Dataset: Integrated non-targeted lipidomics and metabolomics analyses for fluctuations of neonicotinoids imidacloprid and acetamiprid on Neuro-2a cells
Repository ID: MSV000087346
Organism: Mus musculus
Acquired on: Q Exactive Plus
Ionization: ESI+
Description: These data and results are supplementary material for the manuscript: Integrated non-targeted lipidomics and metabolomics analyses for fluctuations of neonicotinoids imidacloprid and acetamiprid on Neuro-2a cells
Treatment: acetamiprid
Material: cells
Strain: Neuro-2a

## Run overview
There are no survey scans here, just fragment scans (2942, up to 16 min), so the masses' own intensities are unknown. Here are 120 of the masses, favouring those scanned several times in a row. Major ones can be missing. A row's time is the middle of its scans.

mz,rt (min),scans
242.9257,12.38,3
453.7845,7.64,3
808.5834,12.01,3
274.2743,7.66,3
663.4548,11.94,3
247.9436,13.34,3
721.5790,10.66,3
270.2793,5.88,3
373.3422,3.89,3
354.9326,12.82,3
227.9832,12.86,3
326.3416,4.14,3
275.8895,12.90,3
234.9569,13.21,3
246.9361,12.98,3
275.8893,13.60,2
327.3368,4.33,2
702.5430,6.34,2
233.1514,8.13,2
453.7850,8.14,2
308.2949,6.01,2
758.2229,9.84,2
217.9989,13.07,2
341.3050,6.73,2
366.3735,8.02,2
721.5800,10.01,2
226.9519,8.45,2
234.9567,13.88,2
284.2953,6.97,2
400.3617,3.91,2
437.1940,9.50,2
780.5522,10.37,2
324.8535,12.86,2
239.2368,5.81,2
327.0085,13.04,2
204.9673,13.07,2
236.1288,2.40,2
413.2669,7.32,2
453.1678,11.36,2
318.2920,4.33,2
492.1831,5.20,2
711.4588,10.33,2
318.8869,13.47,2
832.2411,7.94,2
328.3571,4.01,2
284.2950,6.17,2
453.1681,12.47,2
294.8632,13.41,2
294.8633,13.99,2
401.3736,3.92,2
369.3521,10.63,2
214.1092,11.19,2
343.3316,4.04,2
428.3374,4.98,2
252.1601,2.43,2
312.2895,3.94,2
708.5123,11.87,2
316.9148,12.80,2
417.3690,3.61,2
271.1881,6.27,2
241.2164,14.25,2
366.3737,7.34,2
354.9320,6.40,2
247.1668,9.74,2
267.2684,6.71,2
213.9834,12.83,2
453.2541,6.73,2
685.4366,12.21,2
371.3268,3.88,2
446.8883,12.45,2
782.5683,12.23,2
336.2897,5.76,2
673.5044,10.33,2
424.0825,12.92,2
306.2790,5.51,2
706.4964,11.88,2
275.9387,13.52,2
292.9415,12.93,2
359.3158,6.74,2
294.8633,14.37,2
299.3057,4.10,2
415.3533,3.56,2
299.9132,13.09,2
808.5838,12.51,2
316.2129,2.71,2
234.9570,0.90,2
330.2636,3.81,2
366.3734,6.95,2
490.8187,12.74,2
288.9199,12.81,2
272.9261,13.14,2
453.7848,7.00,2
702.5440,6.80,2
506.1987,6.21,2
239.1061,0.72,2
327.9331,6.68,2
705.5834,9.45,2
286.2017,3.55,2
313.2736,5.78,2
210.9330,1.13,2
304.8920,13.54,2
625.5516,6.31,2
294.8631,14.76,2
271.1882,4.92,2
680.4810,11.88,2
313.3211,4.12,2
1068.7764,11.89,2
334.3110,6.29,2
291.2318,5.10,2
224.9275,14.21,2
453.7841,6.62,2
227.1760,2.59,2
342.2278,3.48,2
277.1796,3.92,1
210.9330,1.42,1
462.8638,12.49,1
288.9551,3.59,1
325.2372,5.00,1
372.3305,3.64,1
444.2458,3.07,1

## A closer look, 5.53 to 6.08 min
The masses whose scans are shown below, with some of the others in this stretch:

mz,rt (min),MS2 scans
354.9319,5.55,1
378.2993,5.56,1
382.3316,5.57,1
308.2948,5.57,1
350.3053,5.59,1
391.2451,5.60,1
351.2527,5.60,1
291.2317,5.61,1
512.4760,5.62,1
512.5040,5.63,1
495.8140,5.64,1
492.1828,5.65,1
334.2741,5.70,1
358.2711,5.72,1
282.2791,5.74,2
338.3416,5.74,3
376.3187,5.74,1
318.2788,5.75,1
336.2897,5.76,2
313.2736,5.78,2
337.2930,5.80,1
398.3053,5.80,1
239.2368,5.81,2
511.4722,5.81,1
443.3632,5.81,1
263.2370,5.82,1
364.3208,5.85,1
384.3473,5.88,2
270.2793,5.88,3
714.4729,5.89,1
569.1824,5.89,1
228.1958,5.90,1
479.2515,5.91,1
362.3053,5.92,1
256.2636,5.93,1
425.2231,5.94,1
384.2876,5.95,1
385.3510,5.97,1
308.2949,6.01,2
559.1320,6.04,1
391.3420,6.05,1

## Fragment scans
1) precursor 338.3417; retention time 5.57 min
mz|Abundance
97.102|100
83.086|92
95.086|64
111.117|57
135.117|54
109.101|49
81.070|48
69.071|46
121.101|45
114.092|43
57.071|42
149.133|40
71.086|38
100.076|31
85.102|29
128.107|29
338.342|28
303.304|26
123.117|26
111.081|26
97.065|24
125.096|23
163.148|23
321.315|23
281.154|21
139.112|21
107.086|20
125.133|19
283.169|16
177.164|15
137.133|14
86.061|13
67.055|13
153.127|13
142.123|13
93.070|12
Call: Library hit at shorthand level: FA 22:1 amide | C22H43NO | [M+H]+. Belongs to fatty acid amide.
Fragment ions: 338.342 = C22H44NO+ (precursor) | 321.315 = C22H41O+ loss of NH3 | 303.304 = C22H39+ loss of H2O + NH3 | 177.164 = C13H21+ | 163.148 = C12H19+ | 153.127 = C10H17O+ | 149.133 = C11H17+ | 142.123 = C8H16NO+ | 139.112 = C9H15O+ | 137.133 = C10H17+ | 135.117 = C10H15+ | 128.107 = C7H14NO+ | 125.133 = C9H17+ | 125.096 = C8H13O+ | 123.117 = C9H15+ | 121.101 = C9H13+ | 114.092 = C6H12NO+ | 111.117 = C8H15+ | 111.081 = C7H11O+ | 109.101 = C8H13+ | 107.086 = C8H11+ | 100.076 = C5H10NO+ | 97.102 = C7H13+ | 97.065 = C6H9O+ | 95.086 = C7H11+ | 93.070 = C7H9+ | 86.061 = C4H8NO+ | 85.102 = C6H13+ | 83.086 = C6H11+ | 81.070 = C6H9+ | 71.086 = C5H11+ | 69.071 = C5H9+ | 67.055 = C5H7+ | 57.071 = C4H9+

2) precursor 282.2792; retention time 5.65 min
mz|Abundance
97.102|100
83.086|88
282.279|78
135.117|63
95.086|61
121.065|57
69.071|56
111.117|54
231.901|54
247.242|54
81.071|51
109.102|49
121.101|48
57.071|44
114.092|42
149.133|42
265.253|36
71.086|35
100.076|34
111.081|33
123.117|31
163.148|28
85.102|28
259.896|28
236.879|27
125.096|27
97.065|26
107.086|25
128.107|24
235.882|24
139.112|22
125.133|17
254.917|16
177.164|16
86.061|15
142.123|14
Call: Composition C18H36NO+; not identified further. Likely class: Fatty Acyls.
Fragment ions: 282.279 = C18H36NO+ (precursor) | 265.253 = C18H33O+ loss of NH3 | 247.242 = C18H31+ loss of H2O + NH3 | 149.133 = C11H17+ | 142.123 = C8H16NO+ | 139.112 = C9H15O+ | 135.117 = C10H15+ | 128.107 = C7H14NO+ | 125.133 = C9H17+ | 125.096 = C8H13O+ | 123.117 = C9H15+ | 121.101 = C9H13+ | 114.092 = C6H12NO+ | 111.117 = C8H15+ | 111.081 = C7H11O+ | 109.102 = C8H13+ | 107.086 = C8H11+ | 100.076 = C5H10NO+ | 97.102 = C7H13+ | 97.065 = C6H9O+ | 95.086 = C7H11+ | 86.061 = C4H8NO+ | 85.102 = C6H13+ | 83.086 = C6H11+ | 81.071 = C6H9+ | 71.086 = C5H11+ | 69.071 = C5H9+ | 57.071 = C4H9+

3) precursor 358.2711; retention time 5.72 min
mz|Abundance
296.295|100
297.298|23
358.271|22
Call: Best ion formula, uncertain: C21H37NNaO2+. This ion alone may not settle the call. Some main peaks are unassigned, so the spectrum may be mixed.

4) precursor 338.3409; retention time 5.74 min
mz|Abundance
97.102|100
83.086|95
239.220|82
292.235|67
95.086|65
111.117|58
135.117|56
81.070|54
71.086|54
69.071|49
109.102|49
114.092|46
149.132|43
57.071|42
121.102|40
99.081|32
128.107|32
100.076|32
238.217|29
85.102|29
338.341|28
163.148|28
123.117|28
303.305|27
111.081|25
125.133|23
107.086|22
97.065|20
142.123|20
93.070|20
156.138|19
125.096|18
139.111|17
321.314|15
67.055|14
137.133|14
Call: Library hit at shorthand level: FA 22:1 amide | C22H43NO | [M+H]+. Compound class: fatty acid amide.
Fragment ions: 338.341 = C22H44NO+ (precursor) | 303.305 = C22H39+ loss of H2O + NH3 | 163.148 = C12H19+ | 156.138 = C9H18NO+ | 149.132 = C11H17+ | 142.123 = C8H16NO+ | 139.111 = C9H15O+ | 137.133 = C10H17+ | 135.117 = C10H15+ | 128.107 = C7H14NO+ | 125.133 = C9H17+ | 125.096 = C8H13O+ | 123.117 = C9H15+ | 121.102 = C9H13+ | 114.092 = C6H12NO+ | 111.117 = C8H15+ | 111.081 = C7H11O+ | 109.102 = C8H13+ | 107.086 = C8H11+ | 100.076 = C5H10NO+ | 97.102 = C7H13+ | 97.065 = C6H9O+ | 95.086 = C7H11+ | 93.070 = C7H9+ | 85.102 = C6H13+ | 83.086 = C6H11+ | 81.070 = C6H9+ | 71.086 = C5H11+ | 69.071 = C5H9+ | 67.055 = C5H7+ | 57.071 = C4H9+

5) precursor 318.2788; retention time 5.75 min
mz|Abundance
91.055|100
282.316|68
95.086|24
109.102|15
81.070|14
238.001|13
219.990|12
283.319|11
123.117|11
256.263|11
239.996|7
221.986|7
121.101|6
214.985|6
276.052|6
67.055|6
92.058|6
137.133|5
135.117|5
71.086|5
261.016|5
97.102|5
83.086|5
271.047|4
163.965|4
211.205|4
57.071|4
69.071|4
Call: By mass alone: 137.133 C10H17+, 135.117 C10H15+, 123.117 C9H15+, 121.101 C9H13+, 109.102 C8H13+, 95.086 C7H11+, 91.055 C7H7+, 81.070 C6H9+, 67.055 C5H7+.

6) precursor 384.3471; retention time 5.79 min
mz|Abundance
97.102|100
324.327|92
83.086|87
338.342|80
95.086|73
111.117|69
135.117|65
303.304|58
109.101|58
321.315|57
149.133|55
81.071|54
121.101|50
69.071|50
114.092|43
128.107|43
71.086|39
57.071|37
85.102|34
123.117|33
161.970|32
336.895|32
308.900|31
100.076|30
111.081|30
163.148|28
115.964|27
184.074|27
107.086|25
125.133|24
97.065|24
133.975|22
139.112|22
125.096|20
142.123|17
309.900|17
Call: Ion C23H46NO3+, likely [M+H]+ of C23H45NO3; structure open.
Chance of each structure for C23H45NO3 [M+H]+: 23-amino-23-oxotricosanoic acid, NC(=O)CCCCCCCCCCCCCCCCCCCCCC(=O)O, p=0.14 | other, p=0.86
Fragment ions: 338.342 = C22H44NO+ loss of CH2O2 | 324.327 = C21H42NO+ loss of C2H4O2 | 321.315 = C22H41O+ loss of CH5NO2 | 163.148 = C12H19+ | 149.133 = C11H17+ | 142.123 = C8H16NO+ | 139.112 = C9H15O+ | 135.117 = C10H15+ | 128.107 = C7H14NO+ | 125.133 = C9H17+ | 125.096 = C8H13O+ | 123.117 = C9H15+ | 121.101 = C9H13+ | 114.092 = C6H12NO+ | 111.117 = C8H15+ | 111.081 = C7H11O+ | 109.101 = C8H13+ | 107.086 = C8H11+ | 100.076 = C5H10NO+ | 97.102 = C7H13+ | 97.065 = C6H9O+ | 95.086 = C7H11+ | 85.102 = C6H13+ | 83.086 = C6H11+ | 81.071 = C6H9+ | 71.086 = C5H11+ | 69.071 = C5H9+ | 57.071 = C4H9+

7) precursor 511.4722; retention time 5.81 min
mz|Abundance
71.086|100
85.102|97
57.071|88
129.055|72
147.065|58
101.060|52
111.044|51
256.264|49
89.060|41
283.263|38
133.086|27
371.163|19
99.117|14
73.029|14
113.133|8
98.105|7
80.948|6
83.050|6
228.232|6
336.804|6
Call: Composition C32H63O4+; not identified further. Likely class: Fatty Acyls.
Fragment ions: 283.263 = C18H35O2+ | 147.065 = C6H11O4+ | 129.055 = C6H9O3+ | 113.133 = C8H17+ | 111.044 = C6H7O2+ | 101.060 = C5H9O2+ | 99.117 = C7H15+ | 85.102 = C6H13+ | 83.050 = C5H7O+ | 73.029 = C3H5O2+ | 71.086 = C5H11+ | 57.071 = C4H9+

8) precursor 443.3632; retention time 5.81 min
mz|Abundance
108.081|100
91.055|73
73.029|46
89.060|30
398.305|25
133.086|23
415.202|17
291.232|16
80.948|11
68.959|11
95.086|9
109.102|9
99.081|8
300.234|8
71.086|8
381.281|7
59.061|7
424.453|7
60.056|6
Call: Mass differences fit C2H7N to 398.305. By mass alone: 109.102 C8H13+, 108.081 C7H10N+, 99.081 C6H11O+, 95.086 C7H11+, 91.055 C7H7+, 89.060 C4H9O2+, 73.029 C3H5O2+, 71.086 C5H11+, 59.061 C2H7N2+.

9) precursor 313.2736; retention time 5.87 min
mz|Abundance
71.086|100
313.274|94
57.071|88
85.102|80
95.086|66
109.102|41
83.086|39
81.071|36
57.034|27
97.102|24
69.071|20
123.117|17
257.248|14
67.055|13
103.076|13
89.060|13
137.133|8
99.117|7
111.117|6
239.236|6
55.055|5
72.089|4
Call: Composition C19H37O3+; not identified further. Likely class: Glycerolipids.
Fragment ions: 313.274 = C19H37O3+ (precursor) | 257.248 = C16H33O2+ loss of C3H4O | 137.133 = C10H17+ | 123.117 = C9H15+ | 111.117 = C8H15+ | 109.102 = C8H13+ | 103.076 = C5H11O2+ | 99.117 = C7H15+ | 97.102 = C7H13+ | 95.086 = C7H11+ | 85.102 = C6H13+ | 83.086 = C6H11+ | 81.071 = C6H9+ | 71.086 = C5H11+ | 69.071 = C5H9+ | 67.055 = C5H7+ | 57.071 = C4H9+ | 57.034 = C3H5O+ | 55.055 = C4H7+

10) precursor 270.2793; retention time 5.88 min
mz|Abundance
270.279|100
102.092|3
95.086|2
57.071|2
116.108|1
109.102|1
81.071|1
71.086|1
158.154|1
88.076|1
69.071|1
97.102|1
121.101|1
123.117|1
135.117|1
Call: Ion C17H36NO+, likely [M+H]+ of C17H35NO; structure open. Likely class: Fatty Acyls.
Chance of each structure for C17H35NO [M+H]+: Heptadecanamide, CCCCCCCCCCCCCCCCC(N)=O, p=0.26 | other, p=0.74
Fragment ions: 270.279 = C17H36NO+ (precursor) | 158.154 = C9H20NO+ | 135.117 = C10H15+ | 123.117 = C9H15+ | 121.101 = C9H13+ | 116.108 = C6H14NO+ | 109.102 = C8H13+ | 102.092 = C5H12NO+ | 97.102 = C7H13+ | 95.086 = C7H11+ | 88.076 = C4H10NO+ | 81.071 = C6H9+ | 71.086 = C5H11+ | 69.071 = C5H9+ | 57.071 = C4H9+

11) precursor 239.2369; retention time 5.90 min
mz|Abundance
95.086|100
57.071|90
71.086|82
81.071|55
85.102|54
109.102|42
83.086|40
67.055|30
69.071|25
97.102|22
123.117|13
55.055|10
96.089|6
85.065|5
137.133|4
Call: Composition C16H31O+; not identified further. Likely class: Fatty Acyls.
Fragment ions: 137.133 = C10H17+ | 123.117 = C9H15+ | 109.102 = C8H13+ | 97.102 = C7H13+ | 95.086 = C7H11+ | 85.102 = C6H13+ | 85.065 = C5H9O+ | 83.086 = C6H11+ | 81.071 = C6H9+ | 71.086 = C5H11+ | 69.071 = C5H9+ | 67.055 = C5H7+ | 57.071 = C4H9+ | 55.055 = C4H7+

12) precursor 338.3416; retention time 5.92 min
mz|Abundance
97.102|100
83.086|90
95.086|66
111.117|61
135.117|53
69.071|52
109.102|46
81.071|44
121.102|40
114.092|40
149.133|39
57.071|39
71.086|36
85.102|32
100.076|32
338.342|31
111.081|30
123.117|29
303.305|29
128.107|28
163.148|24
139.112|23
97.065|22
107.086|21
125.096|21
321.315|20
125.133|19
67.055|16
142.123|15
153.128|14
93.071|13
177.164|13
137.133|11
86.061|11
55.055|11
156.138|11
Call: Composition C22H44NO+; not identified further. Likely class: Fatty Acyls.
Fragment ions: 338.342 = C22H44NO+ (precursor) | 321.315 = C22H41O+ loss of NH3 | 303.305 = C22H39+ loss of H2O + NH3 | 177.164 = C13H21+ | 163.148 = C12H19+ | 156.138 = C9H18NO+ | 153.128 = C10H17O+ | 149.133 = C11H17+ | 142.123 = C8H16NO+ | 139.112 = C9H15O+ | 137.133 = C10H17+ | 135.117 = C10H15+ | 128.107 = C7H14NO+ | 125.133 = C9H17+ | 125.096 = C8H13O+ | 123.117 = C9H15+ | 121.102 = C9H13+ | 114.092 = C6H12NO+ | 111.117 = C8H15+ | 111.081 = C7H11O+ | 109.102 = C8H13+ | 107.086 = C8H11+ | 100.076 = C5H10NO+ | 97.102 = C7H13+ | 97.065 = C6H9O+ | 95.086 = C7H11+ | 93.071 = C7H9+ | 86.061 = C4H8NO+ | 85.102 = C6H13+ | 83.086 = C6H11+ | 81.071 = C6H9+ | 71.086 = C5H11+ | 69.071 = C5H9+ | 67.055 = C5H7+ | 57.071 = C4H9+ | 55.055 = C4H7+

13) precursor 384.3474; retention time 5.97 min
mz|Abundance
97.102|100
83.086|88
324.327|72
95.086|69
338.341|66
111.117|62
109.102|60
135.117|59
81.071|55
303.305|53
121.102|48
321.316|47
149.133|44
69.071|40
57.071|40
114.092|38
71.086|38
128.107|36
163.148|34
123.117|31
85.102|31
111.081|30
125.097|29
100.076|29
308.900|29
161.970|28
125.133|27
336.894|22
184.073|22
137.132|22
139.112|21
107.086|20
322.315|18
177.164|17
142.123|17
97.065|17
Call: Ion C23H46NO3+, likely [M+H]+ of C23H45NO3; structure open.
Fragment ions: 338.341 = C22H44NO+ loss of CH2O2 | 324.327 = C21H42NO+ loss of C2H4O2 | 321.316 = C22H41O+ loss of CH5NO2 | 303.305 = C22H39+ | 177.164 = C13H21+ | 163.148 = C12H19+ | 149.133 = C11H17+ | 142.123 = C8H16NO+ | 139.112 = C9H15O+ | 137.132 = C10H17+ | 135.117 = C10H15+ | 128.107 = C7H14NO+ | 125.133 = C9H17+ | 125.097 = C8H13O+ | 123.117 = C9H15+ | 121.102 = C9H13+ | 114.092 = C6H12NO+ | 111.117 = C8H15+ | 111.081 = C7H11O+ | 109.102 = C8H13+ | 107.086 = C8H11+ | 100.076 = C5H10NO+ | 97.102 = C7H13+ | 97.065 = C6H9O+ | 95.086 = C7H11+ | 85.102 = C6H13+ | 83.086 = C6H11+ | 81.071 = C6H9+ | 71.086 = C5H11+ | 69.071 = C5H9+ | 57.071 = C4H9+

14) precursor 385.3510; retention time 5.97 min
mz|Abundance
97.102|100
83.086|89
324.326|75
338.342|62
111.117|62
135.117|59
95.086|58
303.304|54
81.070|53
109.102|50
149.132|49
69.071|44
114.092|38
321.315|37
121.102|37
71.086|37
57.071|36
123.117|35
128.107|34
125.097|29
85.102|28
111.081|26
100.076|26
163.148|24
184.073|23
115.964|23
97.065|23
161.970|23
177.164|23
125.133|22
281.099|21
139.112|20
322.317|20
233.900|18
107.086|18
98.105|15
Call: Composition C23H46NO3+; not identified further. The selected precursor is its M+1 isotope peak.

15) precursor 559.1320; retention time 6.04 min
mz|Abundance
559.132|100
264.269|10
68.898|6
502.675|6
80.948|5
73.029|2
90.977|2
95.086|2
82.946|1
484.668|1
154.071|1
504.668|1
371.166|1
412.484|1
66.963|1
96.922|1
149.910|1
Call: By mass alone: 95.086 C7H11+, 73.029 C3H5O2+.

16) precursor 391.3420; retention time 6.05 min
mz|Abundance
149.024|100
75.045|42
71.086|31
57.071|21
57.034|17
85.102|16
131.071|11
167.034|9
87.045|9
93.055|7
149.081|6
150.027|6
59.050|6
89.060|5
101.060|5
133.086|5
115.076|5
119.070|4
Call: Composition C22H47O5+; not identified further. Likely class: Glycerolipids.
Fragment ions: 149.081 = C6H13O4+ | 131.071 = C6H11O3+ | 119.070 = C5H11O3+ | 115.076 = C6H11O2+ | 101.060 = C5H9O2+ | 93.055 = C3H9O3+ | 87.045 = C4H7O2+ | 85.102 = C6H13+ | 75.045 = C3H7O2+ | 71.086 = C5H11+ | 59.050 = C3H7O+ | 57.071 = C4H9+ | 57.034 = C3H5O+

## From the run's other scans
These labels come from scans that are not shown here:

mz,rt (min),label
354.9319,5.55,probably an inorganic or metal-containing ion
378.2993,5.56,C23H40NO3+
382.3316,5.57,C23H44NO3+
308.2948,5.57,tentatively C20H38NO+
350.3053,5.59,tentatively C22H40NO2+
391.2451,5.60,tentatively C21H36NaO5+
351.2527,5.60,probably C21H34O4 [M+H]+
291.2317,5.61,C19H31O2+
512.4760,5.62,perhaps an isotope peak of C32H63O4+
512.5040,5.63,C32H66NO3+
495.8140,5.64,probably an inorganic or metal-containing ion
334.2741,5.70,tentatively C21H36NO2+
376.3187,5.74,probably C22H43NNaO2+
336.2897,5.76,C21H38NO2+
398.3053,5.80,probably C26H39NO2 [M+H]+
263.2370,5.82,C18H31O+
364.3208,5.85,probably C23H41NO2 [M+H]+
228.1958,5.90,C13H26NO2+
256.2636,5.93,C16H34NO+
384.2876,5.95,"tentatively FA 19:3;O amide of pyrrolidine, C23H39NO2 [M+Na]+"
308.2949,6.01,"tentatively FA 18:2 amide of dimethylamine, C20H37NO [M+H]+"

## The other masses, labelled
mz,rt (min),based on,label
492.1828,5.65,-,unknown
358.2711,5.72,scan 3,tentatively C21H37NNaO2+ (the spectrum may be mixed)
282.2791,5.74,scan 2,C18H36NO+
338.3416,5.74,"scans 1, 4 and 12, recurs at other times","putatively FA 22:1 amide, C22H43NO [M+H]+, usually a lab contaminant (perhaps background, or a peak's tail)"
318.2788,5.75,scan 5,unknown
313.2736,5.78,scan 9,C19H37O3+
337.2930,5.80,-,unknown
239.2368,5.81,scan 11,C16H31O+
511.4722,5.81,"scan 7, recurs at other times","C32H63O4+ (perhaps background, or a peak's tail)"
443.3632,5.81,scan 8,unknown
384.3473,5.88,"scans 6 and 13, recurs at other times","probably C23H45NO3 [M+H]+ (perhaps background, or a peak's tail)"
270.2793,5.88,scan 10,probably C17H35NO [M+H]+
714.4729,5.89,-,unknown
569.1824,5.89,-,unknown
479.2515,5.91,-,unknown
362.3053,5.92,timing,probably [M+H]+ of the molecule that gives 384.2876 (tentatively FA 19:3;O amide of pyrrolidine)
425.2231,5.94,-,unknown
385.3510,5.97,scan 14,perhaps an isotope peak of C23H46NO3+
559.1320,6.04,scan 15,unknown
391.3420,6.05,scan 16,C22H47O5+

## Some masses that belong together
- At 5.95 min, 2 masses probably come from one molecule, tentatively FA 19:3;O amide of pyrrolidine (C23H39NO2): 384.2876 [M+Na]+ and 362.3053 [M+H]+.